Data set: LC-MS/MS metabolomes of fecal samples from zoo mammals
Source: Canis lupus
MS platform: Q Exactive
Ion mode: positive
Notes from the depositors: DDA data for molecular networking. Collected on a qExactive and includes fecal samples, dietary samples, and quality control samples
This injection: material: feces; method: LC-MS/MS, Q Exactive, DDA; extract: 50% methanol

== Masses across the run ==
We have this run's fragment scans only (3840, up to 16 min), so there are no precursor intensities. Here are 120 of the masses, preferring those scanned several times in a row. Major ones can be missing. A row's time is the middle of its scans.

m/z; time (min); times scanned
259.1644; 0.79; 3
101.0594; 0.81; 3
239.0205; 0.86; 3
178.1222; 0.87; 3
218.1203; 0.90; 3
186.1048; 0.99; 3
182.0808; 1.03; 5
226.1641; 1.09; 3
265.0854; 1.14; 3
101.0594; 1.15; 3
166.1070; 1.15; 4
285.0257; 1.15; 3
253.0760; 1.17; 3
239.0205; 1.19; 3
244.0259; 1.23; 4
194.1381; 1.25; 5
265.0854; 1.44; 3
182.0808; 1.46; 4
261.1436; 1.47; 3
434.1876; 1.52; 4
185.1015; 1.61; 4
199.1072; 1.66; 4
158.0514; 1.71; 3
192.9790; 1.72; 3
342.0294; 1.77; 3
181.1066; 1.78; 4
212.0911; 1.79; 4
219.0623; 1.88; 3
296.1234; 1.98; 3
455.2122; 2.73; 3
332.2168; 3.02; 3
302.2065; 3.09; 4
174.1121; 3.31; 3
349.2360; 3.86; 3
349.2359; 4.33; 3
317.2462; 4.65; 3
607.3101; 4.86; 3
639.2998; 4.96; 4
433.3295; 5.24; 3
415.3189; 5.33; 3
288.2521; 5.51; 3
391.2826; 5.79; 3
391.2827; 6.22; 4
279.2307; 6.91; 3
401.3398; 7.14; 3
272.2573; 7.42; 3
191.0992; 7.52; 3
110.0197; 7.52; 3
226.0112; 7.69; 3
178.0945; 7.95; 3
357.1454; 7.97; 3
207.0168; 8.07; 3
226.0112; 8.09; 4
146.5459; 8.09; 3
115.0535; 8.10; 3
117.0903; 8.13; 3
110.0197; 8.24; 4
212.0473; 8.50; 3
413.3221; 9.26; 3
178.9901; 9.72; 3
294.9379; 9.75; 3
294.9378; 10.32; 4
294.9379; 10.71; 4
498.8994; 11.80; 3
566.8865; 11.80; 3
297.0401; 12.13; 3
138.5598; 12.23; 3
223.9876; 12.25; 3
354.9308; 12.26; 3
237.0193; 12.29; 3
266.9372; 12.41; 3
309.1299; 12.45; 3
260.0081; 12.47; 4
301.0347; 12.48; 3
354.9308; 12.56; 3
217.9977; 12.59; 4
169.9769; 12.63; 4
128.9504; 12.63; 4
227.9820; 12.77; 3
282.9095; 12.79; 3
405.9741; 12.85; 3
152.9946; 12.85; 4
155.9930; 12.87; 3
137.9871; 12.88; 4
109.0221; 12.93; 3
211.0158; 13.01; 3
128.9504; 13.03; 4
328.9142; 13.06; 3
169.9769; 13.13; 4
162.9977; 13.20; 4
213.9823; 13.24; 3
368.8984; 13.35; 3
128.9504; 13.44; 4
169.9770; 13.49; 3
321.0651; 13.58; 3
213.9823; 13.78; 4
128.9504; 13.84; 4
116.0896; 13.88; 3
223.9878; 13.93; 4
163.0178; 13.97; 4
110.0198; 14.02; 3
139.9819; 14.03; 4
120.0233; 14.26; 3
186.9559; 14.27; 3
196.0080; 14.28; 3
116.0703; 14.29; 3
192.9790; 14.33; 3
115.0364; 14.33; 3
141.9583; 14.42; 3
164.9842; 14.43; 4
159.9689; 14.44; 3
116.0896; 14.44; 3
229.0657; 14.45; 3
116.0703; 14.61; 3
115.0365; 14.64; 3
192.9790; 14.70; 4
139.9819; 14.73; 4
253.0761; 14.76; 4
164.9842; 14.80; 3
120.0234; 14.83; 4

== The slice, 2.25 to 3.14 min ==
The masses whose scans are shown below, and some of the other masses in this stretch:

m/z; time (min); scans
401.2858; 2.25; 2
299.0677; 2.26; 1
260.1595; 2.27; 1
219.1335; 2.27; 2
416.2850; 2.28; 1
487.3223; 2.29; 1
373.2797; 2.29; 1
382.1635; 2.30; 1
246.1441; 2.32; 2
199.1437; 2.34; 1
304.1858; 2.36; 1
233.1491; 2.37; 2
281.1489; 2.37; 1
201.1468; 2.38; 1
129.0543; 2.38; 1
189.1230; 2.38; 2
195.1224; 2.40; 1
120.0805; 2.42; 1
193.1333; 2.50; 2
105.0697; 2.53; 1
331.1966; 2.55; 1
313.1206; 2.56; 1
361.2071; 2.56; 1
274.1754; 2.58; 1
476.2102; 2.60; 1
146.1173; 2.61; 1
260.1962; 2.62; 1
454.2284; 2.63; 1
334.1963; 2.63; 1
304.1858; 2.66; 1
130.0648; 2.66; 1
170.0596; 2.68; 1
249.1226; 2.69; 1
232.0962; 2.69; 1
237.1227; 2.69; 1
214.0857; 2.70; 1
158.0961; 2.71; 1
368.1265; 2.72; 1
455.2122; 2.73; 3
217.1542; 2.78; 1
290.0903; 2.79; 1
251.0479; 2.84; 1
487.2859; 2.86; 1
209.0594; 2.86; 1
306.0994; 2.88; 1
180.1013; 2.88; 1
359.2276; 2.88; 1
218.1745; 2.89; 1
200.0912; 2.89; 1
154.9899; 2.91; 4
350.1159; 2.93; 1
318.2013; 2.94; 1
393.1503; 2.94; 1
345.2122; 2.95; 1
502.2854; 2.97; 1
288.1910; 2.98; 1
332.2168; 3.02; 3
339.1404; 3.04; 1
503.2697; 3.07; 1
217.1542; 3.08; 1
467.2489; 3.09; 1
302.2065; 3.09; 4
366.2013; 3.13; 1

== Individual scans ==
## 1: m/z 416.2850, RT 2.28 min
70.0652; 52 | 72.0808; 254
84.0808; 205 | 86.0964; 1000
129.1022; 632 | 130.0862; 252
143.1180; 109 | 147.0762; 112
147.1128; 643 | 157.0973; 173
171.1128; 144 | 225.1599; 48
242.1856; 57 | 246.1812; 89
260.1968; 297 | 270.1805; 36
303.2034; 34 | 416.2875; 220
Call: Likely formula C19H37N5O5 ([M+H]+, ion C19H38N5O5+). Class: Polypeptides.
Peak assignments:
  m/z 70.0652 C4H8N+
  m/z 72.0808 C4H10N+
  m/z 84.0808 C5H10N+
  m/z 86.0964 C5H12N+
  m/z 129.1022 C6H13N2O+
  m/z 130.0862 C6H12NO2+
  m/z 143.1180 C7H15N2O+
  m/z 147.0762 C5H11N2O3+
  m/z 147.1128 C6H15N2O2+
  m/z 157.0973 C7H13N2O2+
  m/z 171.1128 C8H15N2O2+
  m/z 225.1599 C12H21N2O2+
  m/z 242.1856 C12H24N3O2+
  m/z 246.1812 C11H24N3O3+
  m/z 260.1968 C12H26N3O3+
  m/z 416.2875 C19H38N5O5+ (precursor)

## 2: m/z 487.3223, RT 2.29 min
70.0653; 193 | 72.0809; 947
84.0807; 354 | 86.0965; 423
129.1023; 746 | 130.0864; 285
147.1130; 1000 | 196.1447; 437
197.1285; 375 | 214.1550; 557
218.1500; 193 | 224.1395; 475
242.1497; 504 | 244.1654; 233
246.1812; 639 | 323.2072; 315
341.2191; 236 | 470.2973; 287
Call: Likely formula C22H42N6O6 ([M+H]+, ion C22H43N6O6+). Class: Polypeptides.
Ranked candidates for C22H42N6O6 [M+H]+:
  CC(C)CC(NC(=O)C(N)CCC(N)=O)C(=O)NC(C(=O)NC(CCCCN)C(=O)O)C(C)C (in silico) 14%
  CCC(C)C(NC(=O)C(N)CCC(N)=O)C(=O)NC(C(=O)NC(CCCCN)C(=O)O)C(C)C (in silico) 5%
  not listed 81%
Peak assignments:
  m/z 70.0653 C4H8N+
  m/z 72.0809 C4H10N+
  m/z 84.0807 C5H10N+
  m/z 86.0965 C5H12N+
  m/z 129.1023 C6H13N2O+
  m/z 130.0864 C6H12NO2+
  m/z 147.1130 C6H15N2O2+
  m/z 196.1447 C10H18N3O+
  m/z 197.1285 C10H17N2O2+
  m/z 214.1550 C10H20N3O2+
  m/z 218.1500 C9H20N3O3+
  m/z 224.1395 C11H18N3O2+
  m/z 242.1497 C11H20N3O3+
  m/z 244.1654 C11H22N3O3+
  m/z 246.1812 C11H24N3O3+
  m/z 323.2072 C16H27N4O3+
  m/z 341.2191 C16H29N4O4+
  m/z 470.2973 C22H40N5O6+

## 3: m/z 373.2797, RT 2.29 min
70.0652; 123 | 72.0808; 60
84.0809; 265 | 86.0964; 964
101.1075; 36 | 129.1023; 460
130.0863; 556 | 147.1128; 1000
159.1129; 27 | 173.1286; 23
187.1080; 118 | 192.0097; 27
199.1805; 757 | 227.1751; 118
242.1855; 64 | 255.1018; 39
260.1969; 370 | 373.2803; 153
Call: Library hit: isoleucylisoleucyllysine; C18H36N4O4; [M+H]+; CCC(C)C(N)C(=O)NC(C(=O)NC(CCCCN)C(=O)O)C(C)CC. Stereochemistry is not determined. Belongs to Polypeptides.
Peak assignments:
  m/z 70.0652 C4H8N+
  m/z 72.0808 C4H10N+
  m/z 84.0809 C5H10N+
  m/z 86.0964 C5H12N+
  m/z 101.1075 C5H13N2+
  m/z 129.1023 C6H13N2O+
  m/z 130.0863 C6H12NO2+
  m/z 147.1128 C6H15N2O2+
  m/z 199.1805 C11H23N2O+
  m/z 227.1751 C12H23N2O2+
  m/z 242.1855 C12H24N3O2+
  m/z 260.1969 C12H26N3O3+
  m/z 373.2803 C18H37N4O4+ (precursor)

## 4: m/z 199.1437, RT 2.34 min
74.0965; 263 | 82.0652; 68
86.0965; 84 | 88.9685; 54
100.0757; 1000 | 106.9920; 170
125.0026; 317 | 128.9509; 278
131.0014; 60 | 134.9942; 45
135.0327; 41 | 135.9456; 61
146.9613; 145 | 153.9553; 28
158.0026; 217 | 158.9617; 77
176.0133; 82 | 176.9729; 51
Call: The ion is C10H19N2O2+.
Peak assignments:
  m/z 74.0965 C4H12N+
  m/z 82.0652 C5H8N+
  m/z 86.0965 C5H12N+
  m/z 100.0757 C5H10NO+

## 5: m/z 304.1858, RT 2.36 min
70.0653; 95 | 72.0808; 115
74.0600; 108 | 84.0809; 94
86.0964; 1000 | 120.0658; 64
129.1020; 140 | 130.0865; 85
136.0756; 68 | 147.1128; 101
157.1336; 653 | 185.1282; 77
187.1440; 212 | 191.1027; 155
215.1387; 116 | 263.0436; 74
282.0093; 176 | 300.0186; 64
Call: Likely formula C13H25N3O5 ([M+H]+, ion C13H26N3O5+). Class: Polypeptides.
Ranked candidates for C13H25N3O5 [M+H]+:
  Ile-Ala-Thr, CCC(C)C(N)C(=O)NC(C)C(=O)NC(C(=O)O)C(C)O 23%
  Leu-Ala-Thr, CC(C)CC(N)C(=O)NC(C)C(=O)NC(C(=O)O)C(C)O 6%
  not listed 71%
Peak assignments:
  m/z 70.0653 C4H8N+
  m/z 72.0808 C4H10N+
  m/z 74.0600 C3H8NO+
  m/z 84.0809 C5H10N+
  m/z 86.0964 C5H12N+
  m/z 120.0658 C4H10NO3+
  m/z 129.1020 C6H13N2O+
  m/z 130.0865 C6H12NO2+
  m/z 136.0756 C8H10NO+
  m/z 147.1128 C6H15N2O2+
  m/z 157.1336 C8H17N2O+
  m/z 185.1282 C9H17N2O2+
  m/z 187.1440 C9H19N2O2+
  m/z 191.1027 C7H15N2O4+
  m/z 215.1387 C10H19N2O3+

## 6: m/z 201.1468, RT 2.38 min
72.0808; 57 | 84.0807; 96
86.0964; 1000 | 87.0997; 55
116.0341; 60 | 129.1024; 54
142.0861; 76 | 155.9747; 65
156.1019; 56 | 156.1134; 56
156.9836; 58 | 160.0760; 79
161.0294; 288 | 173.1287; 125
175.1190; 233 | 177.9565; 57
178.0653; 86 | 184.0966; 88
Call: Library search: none. No formula scored well. Low-mass fragments fit 173.1287 C8H17N2O2+, 156.1134 C7H14N3O+, 156.1019 C8H14NO2+, 142.0861 C7H12NO2+, 129.1024 C6H13N2O+.

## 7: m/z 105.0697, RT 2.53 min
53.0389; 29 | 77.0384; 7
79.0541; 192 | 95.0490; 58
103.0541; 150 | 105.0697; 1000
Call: The ion is C8H9+.
Peak assignments:
  m/z 53.0389 C4H5+
  m/z 79.0541 C6H7+
  m/z 105.0697 C8H9+ (precursor)

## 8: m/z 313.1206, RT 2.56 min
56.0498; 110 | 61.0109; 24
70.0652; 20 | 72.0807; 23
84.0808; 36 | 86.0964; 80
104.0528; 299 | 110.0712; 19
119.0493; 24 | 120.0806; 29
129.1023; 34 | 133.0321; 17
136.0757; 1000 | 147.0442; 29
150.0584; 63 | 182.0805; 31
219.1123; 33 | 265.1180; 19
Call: Likely formula C14H20N2O4S ([M+H]+, ion C14H21N2O4S+). Class: Carboxylic acids and derivatives.
Ranked candidates for C14H20N2O4S [M+H]+:
  Tyr-Met, CSCCC(NC(=O)C(N)Cc1ccc(O)cc1)C(=O)O 9%
  Methionyl-tyrosine, CSCCC(N)C(=O)NC(Cc1ccc(O)cc1)C(=O)O 9%
  not listed 82%
Peak assignments:
  m/z 56.0498 C3H6N+
  m/z 86.0964 C5H12N+
  m/z 104.0528 C4H10NS+
  m/z 136.0757 C8H10NO+
  m/z 150.0584 C5H12NO2S+

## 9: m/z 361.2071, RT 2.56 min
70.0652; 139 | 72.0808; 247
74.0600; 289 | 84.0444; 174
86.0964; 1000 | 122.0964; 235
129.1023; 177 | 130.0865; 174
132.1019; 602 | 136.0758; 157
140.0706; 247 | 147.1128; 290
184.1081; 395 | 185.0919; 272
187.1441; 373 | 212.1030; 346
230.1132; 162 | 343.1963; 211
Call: Likely formula C15H28N4O6 ([M+H]+, ion C15H29N4O6+).
Peak assignments:
  m/z 70.0652 C4H8N+
  m/z 72.0808 C4H10N+
  m/z 74.0600 C3H8NO+
  m/z 84.0444 C4H6NO+
  m/z 86.0964 C5H12N+
  m/z 122.0964 C8H12N+
  m/z 129.1023 C6H13N2O+
  m/z 130.0865 C6H12NO2+
  m/z 132.1019 C6H14NO2+
  m/z 136.0758 C8H10NO+
  m/z 140.0706 C7H10NO2+
  m/z 147.1128 C6H15N2O2+
  m/z 184.1081 C8H14N3O2+
  m/z 185.0919 C8H13N2O3+
  m/z 187.1441 C9H19N2O2+
  m/z 212.1030 C9H14N3O3+
  m/z 230.1132 C9H16N3O4+

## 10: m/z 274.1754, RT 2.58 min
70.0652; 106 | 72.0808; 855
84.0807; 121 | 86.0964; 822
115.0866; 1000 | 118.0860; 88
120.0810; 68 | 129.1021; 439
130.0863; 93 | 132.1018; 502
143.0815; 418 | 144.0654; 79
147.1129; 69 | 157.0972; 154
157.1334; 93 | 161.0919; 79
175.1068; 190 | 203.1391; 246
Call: Likely formula C12H23N3O4 ([M+H]+, ion C12H24N3O4+).
Peak assignments:
  m/z 70.0652 C4H8N+
  m/z 72.0808 C4H10N+
  m/z 84.0807 C5H10N+
  m/z 86.0964 C5H12N+
  m/z 115.0866 C5H11N2O+
  m/z 118.0860 C5H12NO2+
  m/z 120.0810 C8H10N+
  m/z 129.1021 C6H13N2O+
  m/z 130.0863 C6H12NO2+
  m/z 132.1018 C6H14NO2+
  m/z 143.0815 C6H11N2O2+
  m/z 144.0654 C6H10NO3+
  m/z 147.1129 C6H15N2O2+
  m/z 157.0972 C7H13N2O2+
  m/z 157.1334 C8H17N2O+
  m/z 161.0919 C6H13N2O3+
  m/z 175.1068 C7H15N2O3+
  m/z 203.1391 C9H19N2O3+

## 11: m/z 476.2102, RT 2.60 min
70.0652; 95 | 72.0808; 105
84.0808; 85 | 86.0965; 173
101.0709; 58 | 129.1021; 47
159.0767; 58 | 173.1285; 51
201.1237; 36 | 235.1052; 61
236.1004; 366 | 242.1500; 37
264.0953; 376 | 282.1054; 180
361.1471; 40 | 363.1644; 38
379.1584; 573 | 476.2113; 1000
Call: Likely formula C20H31N5O7 ([M+Na]+, ion C20H31N5NaO7+). Class: Polypeptides.
Ranked candidates for C20H31N5O7 [M+Na]+:
  NC(=O)CCC(NC(=O)C1CC(O)CN1)C(=O)N1CCCC1C(=O)N1CCCC1C(=O)O (in silico) 11%
  CC(=O)NC(C)C(=O)NC(CCC(N)=O)C(=O)N1CCCC1C(=O)N1CCCC1C(=O)O (in silico) 6%
  not listed 83%
Peak assignments:
  m/z 70.0652 C4H8N+
  m/z 72.0808 C4H10N+
  m/z 84.0808 C5H10N+
  m/z 86.0965 C5H12N+
  m/z 101.0709 C4H9N2O+
  m/z 129.1021 C6H13N2O+
  m/z 159.0767 C6H11N2O3+
  m/z 173.1285 C8H17N2O2+
  m/z 201.1237 C9H17N2O3+
  m/z 235.1052 C10H16N2NaO3+
  m/z 236.1004 C9H15N3NaO3+
  m/z 242.1500 C11H20N3O3+
  m/z 264.0953 C10H15N3NaO4+
  m/z 282.1054 C10H17N3NaO5+
  m/z 361.1471 C15H22N4NaO5+
  m/z 363.1644 C15H24N4NaO5+
  m/z 379.1584 C15H24N4NaO6+
  m/z 476.2113 C20H31N5NaO7+ (precursor)

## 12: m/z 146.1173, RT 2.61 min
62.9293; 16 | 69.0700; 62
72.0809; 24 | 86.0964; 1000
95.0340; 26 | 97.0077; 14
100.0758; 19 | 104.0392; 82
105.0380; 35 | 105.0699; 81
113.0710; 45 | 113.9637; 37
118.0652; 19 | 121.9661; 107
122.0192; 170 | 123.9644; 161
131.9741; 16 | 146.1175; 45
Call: Best ion formula, uncertain: C7H16NO2+.
Peak assignments:
  m/z 69.0700 C5H9+
  m/z 86.0964 C5H12N+
  m/z 146.1175 C7H16NO2+ (precursor)

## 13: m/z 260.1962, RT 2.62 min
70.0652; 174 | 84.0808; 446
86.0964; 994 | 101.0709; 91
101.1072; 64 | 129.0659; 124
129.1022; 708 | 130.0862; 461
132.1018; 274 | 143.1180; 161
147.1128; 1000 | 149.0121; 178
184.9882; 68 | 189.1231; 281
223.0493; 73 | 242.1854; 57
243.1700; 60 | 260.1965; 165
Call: Likely formula C12H25N3O3 ([M+H]+, ion C12H26N3O3+). Class: Carboxylic acids and derivatives.
Peak assignments:
  m/z 70.0652 C4H8N+
  m/z 84.0808 C5H10N+
  m/z 86.0964 C5H12N+
  m/z 101.0709 C4H9N2O+
  m/z 101.1072 C5H13N2+
  m/z 129.0659 C5H9N2O2+
  m/z 129.1022 C6H13N2O+
  m/z 130.0862 C6H12NO2+
  m/z 132.1018 C6H14NO2+
  m/z 143.1180 C7H15N2O+
  m/z 147.1128 C6H15N2O2+
  m/z 189.1231 C8H17N2O3+
  m/z 242.1854 C12H24N3O2+
  m/z 243.1700 C12H23N2O3+
  m/z 260.1965 C12H26N3O3+ (precursor)

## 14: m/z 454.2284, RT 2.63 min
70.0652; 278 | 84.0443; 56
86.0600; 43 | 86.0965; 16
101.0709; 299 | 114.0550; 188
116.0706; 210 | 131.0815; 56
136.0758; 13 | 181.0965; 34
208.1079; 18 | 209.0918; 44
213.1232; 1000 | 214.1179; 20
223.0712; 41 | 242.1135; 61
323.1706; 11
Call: Appears at about the same time as scan 11, and together they fit one molecule, C20H31N5O7, as [M+Na]+ there and [M+H]+ here. So this ion is probably C20H32N5O7+.
Peak assignments:
  m/z 70.0652 C4H8N+
  m/z 84.0443 C4H6NO+
  m/z 86.0600 C4H8NO+
  m/z 101.0709 C4H9N2O+
  m/z 114.0550 C5H8NO2+
  m/z 116.0706 C5H10NO2+
  m/z 131.0815 C5H11N2O2+
  m/z 209.0918 C10H13N2O3+
  m/z 213.1232 C10H17N2O3+
  m/z 223.0712 C10H11N2O4+
  m/z 242.1135 C10H16N3O4+

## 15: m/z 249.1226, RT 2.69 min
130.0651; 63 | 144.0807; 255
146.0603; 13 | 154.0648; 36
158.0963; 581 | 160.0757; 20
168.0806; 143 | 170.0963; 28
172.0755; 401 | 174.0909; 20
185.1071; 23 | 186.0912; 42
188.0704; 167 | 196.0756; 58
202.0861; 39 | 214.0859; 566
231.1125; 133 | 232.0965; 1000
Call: Likely formula C13H16N2O3 ([M+H]+, ion C13H17N2O3+).
Ranked candidates for C13H16N2O3 [M+H]+:
  2-amino-3-[2-(2-hydroxyethyl)-1H-indol-3-yl]propanoic acid, NC(Cc1c(CCO)[nH]c2ccccc12)C(=O)O 19%
  NC(CC12OCCC1Nc1ccccc12)C(=O)O 3%
  NC(CC12CCOC1Nc1ccccc12)C(=O)O 3%
  not listed 75%
Peak assignments:
  m/z 130.0651 C9H8N+
  m/z 144.0807 C10H10N+
  m/z 158.0963 C11H12N+
  m/z 168.0806 C12H10N+
  m/z 172.0755 C11H10NO+
  m/z 186.0912 C12H12NO+
  m/z 188.0704 C11H10NO2+
  m/z 196.0756 C13H10NO+
  m/z 214.0859 C13H12NO2+
  m/z 231.1125 C13H15N2O2+
  m/z 232.0965 C13H14NO3+

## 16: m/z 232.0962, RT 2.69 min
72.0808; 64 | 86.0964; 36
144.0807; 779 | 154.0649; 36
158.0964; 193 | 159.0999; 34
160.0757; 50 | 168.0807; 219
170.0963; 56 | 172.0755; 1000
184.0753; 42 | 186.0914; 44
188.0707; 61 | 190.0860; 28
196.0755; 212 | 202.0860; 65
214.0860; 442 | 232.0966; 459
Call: Appears at about the same time as scan 15, and the two masses fit one molecule, C13H16N2O3, as [M+H]+ there and [M+H-NH3]+ here. That would make the ion C13H14NO3+.
Peak assignments:
  m/z 144.0807 C10H10N+
  m/z 158.0964 C11H12N+
  m/z 160.0757 C10H10NO+
  m/z 168.0807 C12H10N+
  m/z 170.0963 C12H12N+
  m/z 172.0755 C11H10NO+
  m/z 184.0753 C12H10NO+
  m/z 186.0914 C12H12NO+
  m/z 188.0707 C11H10NO2+
  m/z 196.0755 C13H10NO+
  m/z 202.0860 C12H12NO2+
  m/z 214.0860 C13H12NO2+
  m/z 232.0966 C13H14NO3+ (precursor)

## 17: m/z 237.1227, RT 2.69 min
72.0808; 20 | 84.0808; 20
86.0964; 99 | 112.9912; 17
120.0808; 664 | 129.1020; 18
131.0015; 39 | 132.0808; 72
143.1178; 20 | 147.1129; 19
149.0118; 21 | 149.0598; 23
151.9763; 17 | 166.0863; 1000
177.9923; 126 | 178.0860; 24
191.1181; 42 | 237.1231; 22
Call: Likely formula C12H16N2O3 ([M+H]+, ion C12H17N2O3+). Class: Carboxylic acids and derivatives.
Ranked candidates for C12H16N2O3 [M+H]+:
  Ala-phe, CC(N)C(=O)NC(Cc1ccccc1)C(=O)O 30%
  not listed 70%
Peak assignments:
  m/z 86.0964 C5H12N+
  m/z 120.0808 C8H10N+
  m/z 132.0808 C9H10N+
  m/z 166.0863 C9H12NO2+
  m/z 191.1181 C11H15N2O+
  m/z 237.1231 C12H17N2O3+ (precursor)

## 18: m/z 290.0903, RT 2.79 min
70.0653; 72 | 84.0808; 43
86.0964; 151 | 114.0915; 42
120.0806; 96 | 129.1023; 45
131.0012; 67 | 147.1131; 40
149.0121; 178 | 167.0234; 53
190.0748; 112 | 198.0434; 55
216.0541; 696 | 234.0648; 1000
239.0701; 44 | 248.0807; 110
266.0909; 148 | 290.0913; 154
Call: Likely metal adduct ion.

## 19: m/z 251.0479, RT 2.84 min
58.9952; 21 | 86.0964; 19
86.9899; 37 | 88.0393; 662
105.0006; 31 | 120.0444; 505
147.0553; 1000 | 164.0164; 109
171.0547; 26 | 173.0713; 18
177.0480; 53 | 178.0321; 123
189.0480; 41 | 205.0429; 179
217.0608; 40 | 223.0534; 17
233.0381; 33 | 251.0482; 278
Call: Likely formula C11H10N2O3S ([M+H]+, ion C11H11N2O3S+).
Ranked candidates for C11H10N2O3S [M+H]+:
  O=C(O)C1CSC2(N1)C(=O)Nc1ccccc12 26%
  O=C(O)C1CSC2Nc3ccccc3C(=O)N21 (in silico) 9%
  not listed 65%
Peak assignments:
  m/z 88.0393 C3H6NO2+
  m/z 120.0444 C7H6NO+
  m/z 147.0553 C8H7N2O+
  m/z 164.0164 C8H6NOS+
  m/z 177.0480 C9H9N2S+
  m/z 178.0321 C9H8NOS+
  m/z 189.0480 C10H9N2S+
  m/z 205.0429 C10H9N2OS+
  m/z 251.0482 C11H11N2O3S+ (precursor)

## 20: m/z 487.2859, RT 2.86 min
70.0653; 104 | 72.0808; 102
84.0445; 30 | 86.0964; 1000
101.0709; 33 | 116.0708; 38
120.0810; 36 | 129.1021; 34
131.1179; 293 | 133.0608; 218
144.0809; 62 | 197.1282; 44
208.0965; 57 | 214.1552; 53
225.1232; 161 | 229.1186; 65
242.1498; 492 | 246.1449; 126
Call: The ion is C21H39N6O7+.
Peak assignments:
  m/z 70.0653 C4H8N+
  m/z 72.0808 C4H10N+
  m/z 86.0964 C5H12N+
  m/z 131.1179 C6H15N2O+
  m/z 133.0608 C4H9N2O3+
  m/z 144.0809 C10H10N+
  m/z 197.1282 C10H17N2O2+
  m/z 208.0965 C11H14NO3+
  m/z 214.1552 C10H20N3O2+
  m/z 225.1232 C11H17N2O3+
  m/z 242.1498 C11H20N3O3+
  m/z 246.1449 C10H20N3O4+

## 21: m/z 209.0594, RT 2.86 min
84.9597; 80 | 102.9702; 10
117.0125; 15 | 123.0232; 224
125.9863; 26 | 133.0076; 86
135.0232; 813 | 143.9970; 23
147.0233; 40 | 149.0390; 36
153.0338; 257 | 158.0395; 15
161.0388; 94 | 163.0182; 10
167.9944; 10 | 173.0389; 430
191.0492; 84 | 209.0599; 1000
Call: Level 4: C14H9O2+.

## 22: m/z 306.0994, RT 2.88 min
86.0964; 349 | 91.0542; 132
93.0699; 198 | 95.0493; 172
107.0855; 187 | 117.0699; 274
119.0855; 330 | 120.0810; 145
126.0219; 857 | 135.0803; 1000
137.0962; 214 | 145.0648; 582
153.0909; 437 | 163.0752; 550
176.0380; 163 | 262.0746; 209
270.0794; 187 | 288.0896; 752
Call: The ion is C12H20NO6S+.
Peak assignments:
  m/z 86.0964 C5H12N+
  m/z 91.0542 C7H7+
  m/z 93.0699 C7H9+
  m/z 95.0493 C6H7O+
  m/z 107.0855 C8H11+
  m/z 117.0699 C9H9+
  m/z 119.0855 C9H11+
  m/z 120.0810 C8H10N+
  m/z 126.0219 C2H8NO3S+
  m/z 135.0803 C9H11O+
  m/z 137.0962 C9H13O+
  m/z 145.0648 C10H9O+
  m/z 153.0909 C9H13O2+
  m/z 163.0752 C10H11O2+
  m/z 176.0380 C6H10NO3S+
  m/z 262.0746 C10H16NO5S+
  m/z 270.0794 C12H16NO4S+
  m/z 288.0896 C12H18NO5S+

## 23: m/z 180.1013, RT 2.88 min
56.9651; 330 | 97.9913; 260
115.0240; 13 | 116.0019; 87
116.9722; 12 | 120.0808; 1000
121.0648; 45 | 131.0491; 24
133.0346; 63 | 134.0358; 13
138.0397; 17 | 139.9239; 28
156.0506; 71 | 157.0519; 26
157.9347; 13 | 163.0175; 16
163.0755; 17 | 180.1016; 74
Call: The ion is C10H14NO2+. May be an in-source fragment.
Peak assignments:
  m/z 120.0808 C8H10N+
  m/z 121.0648 C8H9O+
  m/z 180.1016 C10H14NO2+ (precursor)

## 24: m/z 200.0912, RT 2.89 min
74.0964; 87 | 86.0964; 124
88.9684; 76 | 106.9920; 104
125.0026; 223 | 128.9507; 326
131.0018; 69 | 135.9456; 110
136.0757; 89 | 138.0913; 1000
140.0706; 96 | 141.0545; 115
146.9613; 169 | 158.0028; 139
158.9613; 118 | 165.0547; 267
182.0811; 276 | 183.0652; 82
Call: Best ion formula, uncertain: C9H14NO4+. This ion alone may not settle the call.
Peak assignments:
  m/z 86.0964 C5H12N+
  m/z 136.0757 C8H10NO+
  m/z 138.0913 C8H12NO+
  m/z 140.0706 C7H10NO2+
  m/z 141.0545 C7H9O3+
  m/z 165.0547 C9H9O3+
  m/z 182.0811 C9H12NO3+
  m/z 183.0652 C9H11O4+

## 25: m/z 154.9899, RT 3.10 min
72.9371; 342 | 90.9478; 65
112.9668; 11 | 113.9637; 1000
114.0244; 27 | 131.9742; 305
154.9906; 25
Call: Likely inorganic or metal-containing ion.

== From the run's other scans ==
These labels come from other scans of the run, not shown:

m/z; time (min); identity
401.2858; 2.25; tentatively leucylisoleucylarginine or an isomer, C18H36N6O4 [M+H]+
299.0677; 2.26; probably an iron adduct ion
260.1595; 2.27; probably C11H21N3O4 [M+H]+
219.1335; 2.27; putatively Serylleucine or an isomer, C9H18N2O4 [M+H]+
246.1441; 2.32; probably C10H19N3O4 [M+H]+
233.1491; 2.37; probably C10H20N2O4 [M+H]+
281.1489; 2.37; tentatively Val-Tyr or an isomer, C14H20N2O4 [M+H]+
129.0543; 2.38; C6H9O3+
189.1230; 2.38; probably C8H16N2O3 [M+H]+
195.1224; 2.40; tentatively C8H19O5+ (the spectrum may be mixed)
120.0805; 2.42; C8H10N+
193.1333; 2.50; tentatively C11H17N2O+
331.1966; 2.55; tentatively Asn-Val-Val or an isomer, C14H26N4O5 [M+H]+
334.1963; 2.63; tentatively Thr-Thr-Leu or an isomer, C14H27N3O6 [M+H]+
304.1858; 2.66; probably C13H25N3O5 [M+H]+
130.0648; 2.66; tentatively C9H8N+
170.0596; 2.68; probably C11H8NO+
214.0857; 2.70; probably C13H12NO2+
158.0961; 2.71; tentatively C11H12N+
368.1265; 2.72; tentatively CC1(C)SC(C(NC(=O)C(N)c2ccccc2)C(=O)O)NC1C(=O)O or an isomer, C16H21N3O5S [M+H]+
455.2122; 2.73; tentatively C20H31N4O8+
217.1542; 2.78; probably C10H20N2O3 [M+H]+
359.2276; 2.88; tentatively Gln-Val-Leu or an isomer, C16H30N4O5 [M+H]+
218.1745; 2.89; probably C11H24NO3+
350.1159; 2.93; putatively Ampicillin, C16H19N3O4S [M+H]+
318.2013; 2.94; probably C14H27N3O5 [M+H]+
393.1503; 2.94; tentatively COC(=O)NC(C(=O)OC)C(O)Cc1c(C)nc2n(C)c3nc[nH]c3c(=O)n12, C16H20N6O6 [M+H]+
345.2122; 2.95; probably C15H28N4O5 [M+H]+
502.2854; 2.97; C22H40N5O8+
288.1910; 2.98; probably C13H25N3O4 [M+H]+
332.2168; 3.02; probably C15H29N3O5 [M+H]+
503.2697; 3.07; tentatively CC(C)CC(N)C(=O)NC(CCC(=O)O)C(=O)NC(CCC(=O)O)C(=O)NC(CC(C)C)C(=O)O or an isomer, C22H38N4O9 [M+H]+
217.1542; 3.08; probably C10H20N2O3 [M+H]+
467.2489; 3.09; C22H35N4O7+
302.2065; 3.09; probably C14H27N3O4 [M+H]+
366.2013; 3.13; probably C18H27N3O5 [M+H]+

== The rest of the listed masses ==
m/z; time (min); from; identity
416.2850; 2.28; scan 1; probably C19H37N5O5 [M+H]+
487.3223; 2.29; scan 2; probably C22H42N6O6 [M+H]+
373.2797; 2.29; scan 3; putatively isoleucylisoleucyllysine or an isomer, C18H36N4O4 [M+H]+
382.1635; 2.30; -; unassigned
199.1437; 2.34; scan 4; C10H19N2O2+
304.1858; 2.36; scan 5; probably C13H25N3O5 [M+H]+
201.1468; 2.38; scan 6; unassigned
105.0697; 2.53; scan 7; C8H9+
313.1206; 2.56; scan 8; probably C14H20N2O4S [M+H]+
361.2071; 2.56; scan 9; probably C15H28N4O6 [M+H]+
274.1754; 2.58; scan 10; probably C12H23N3O4 [M+H]+
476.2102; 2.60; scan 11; probably C20H31N5O7 [M+Na]+
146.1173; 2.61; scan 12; tentatively C7H16NO2+
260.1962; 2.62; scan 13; probably C12H25N3O3 [M+H]+
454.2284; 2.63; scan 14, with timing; probably [M+H]+ of the molecule that gives 476.2102 (C20H31N5O7)
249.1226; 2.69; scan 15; probably C13H16N2O3 [M+H]+
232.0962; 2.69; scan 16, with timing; probably [M+H-NH3]+ of the molecule that gives 249.1226 (C13H16N2O3)
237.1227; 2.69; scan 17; probably C12H16N2O3 [M+H]+
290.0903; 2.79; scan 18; probably a metal adduct ion
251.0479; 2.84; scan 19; probably C11H10N2O3S [M+H]+
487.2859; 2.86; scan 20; C21H39N6O7+
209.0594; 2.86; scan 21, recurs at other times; C14H9O2+ (perhaps background, or a peak's tail)
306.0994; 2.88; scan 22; C12H20NO6S+
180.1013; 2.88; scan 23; C10H14NO2+
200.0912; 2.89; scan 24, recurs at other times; tentatively C9H14NO4+ (perhaps background, or a peak's tail)
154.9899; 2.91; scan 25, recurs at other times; probably an inorganic or metal-containing ion (perhaps background, or a peak's tail)
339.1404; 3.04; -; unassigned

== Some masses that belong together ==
- At 2.60 min, 2 masses probably come from one molecule, C20H31N5O7: 476.2102 [M+Na]+ and 454.2284 [M+H]+.
- At 2.69 min, 2 masses probably come from one molecule, C13H16N2O3: 249.1226 [M+H]+ and 232.0962 [M+H-NH3]+.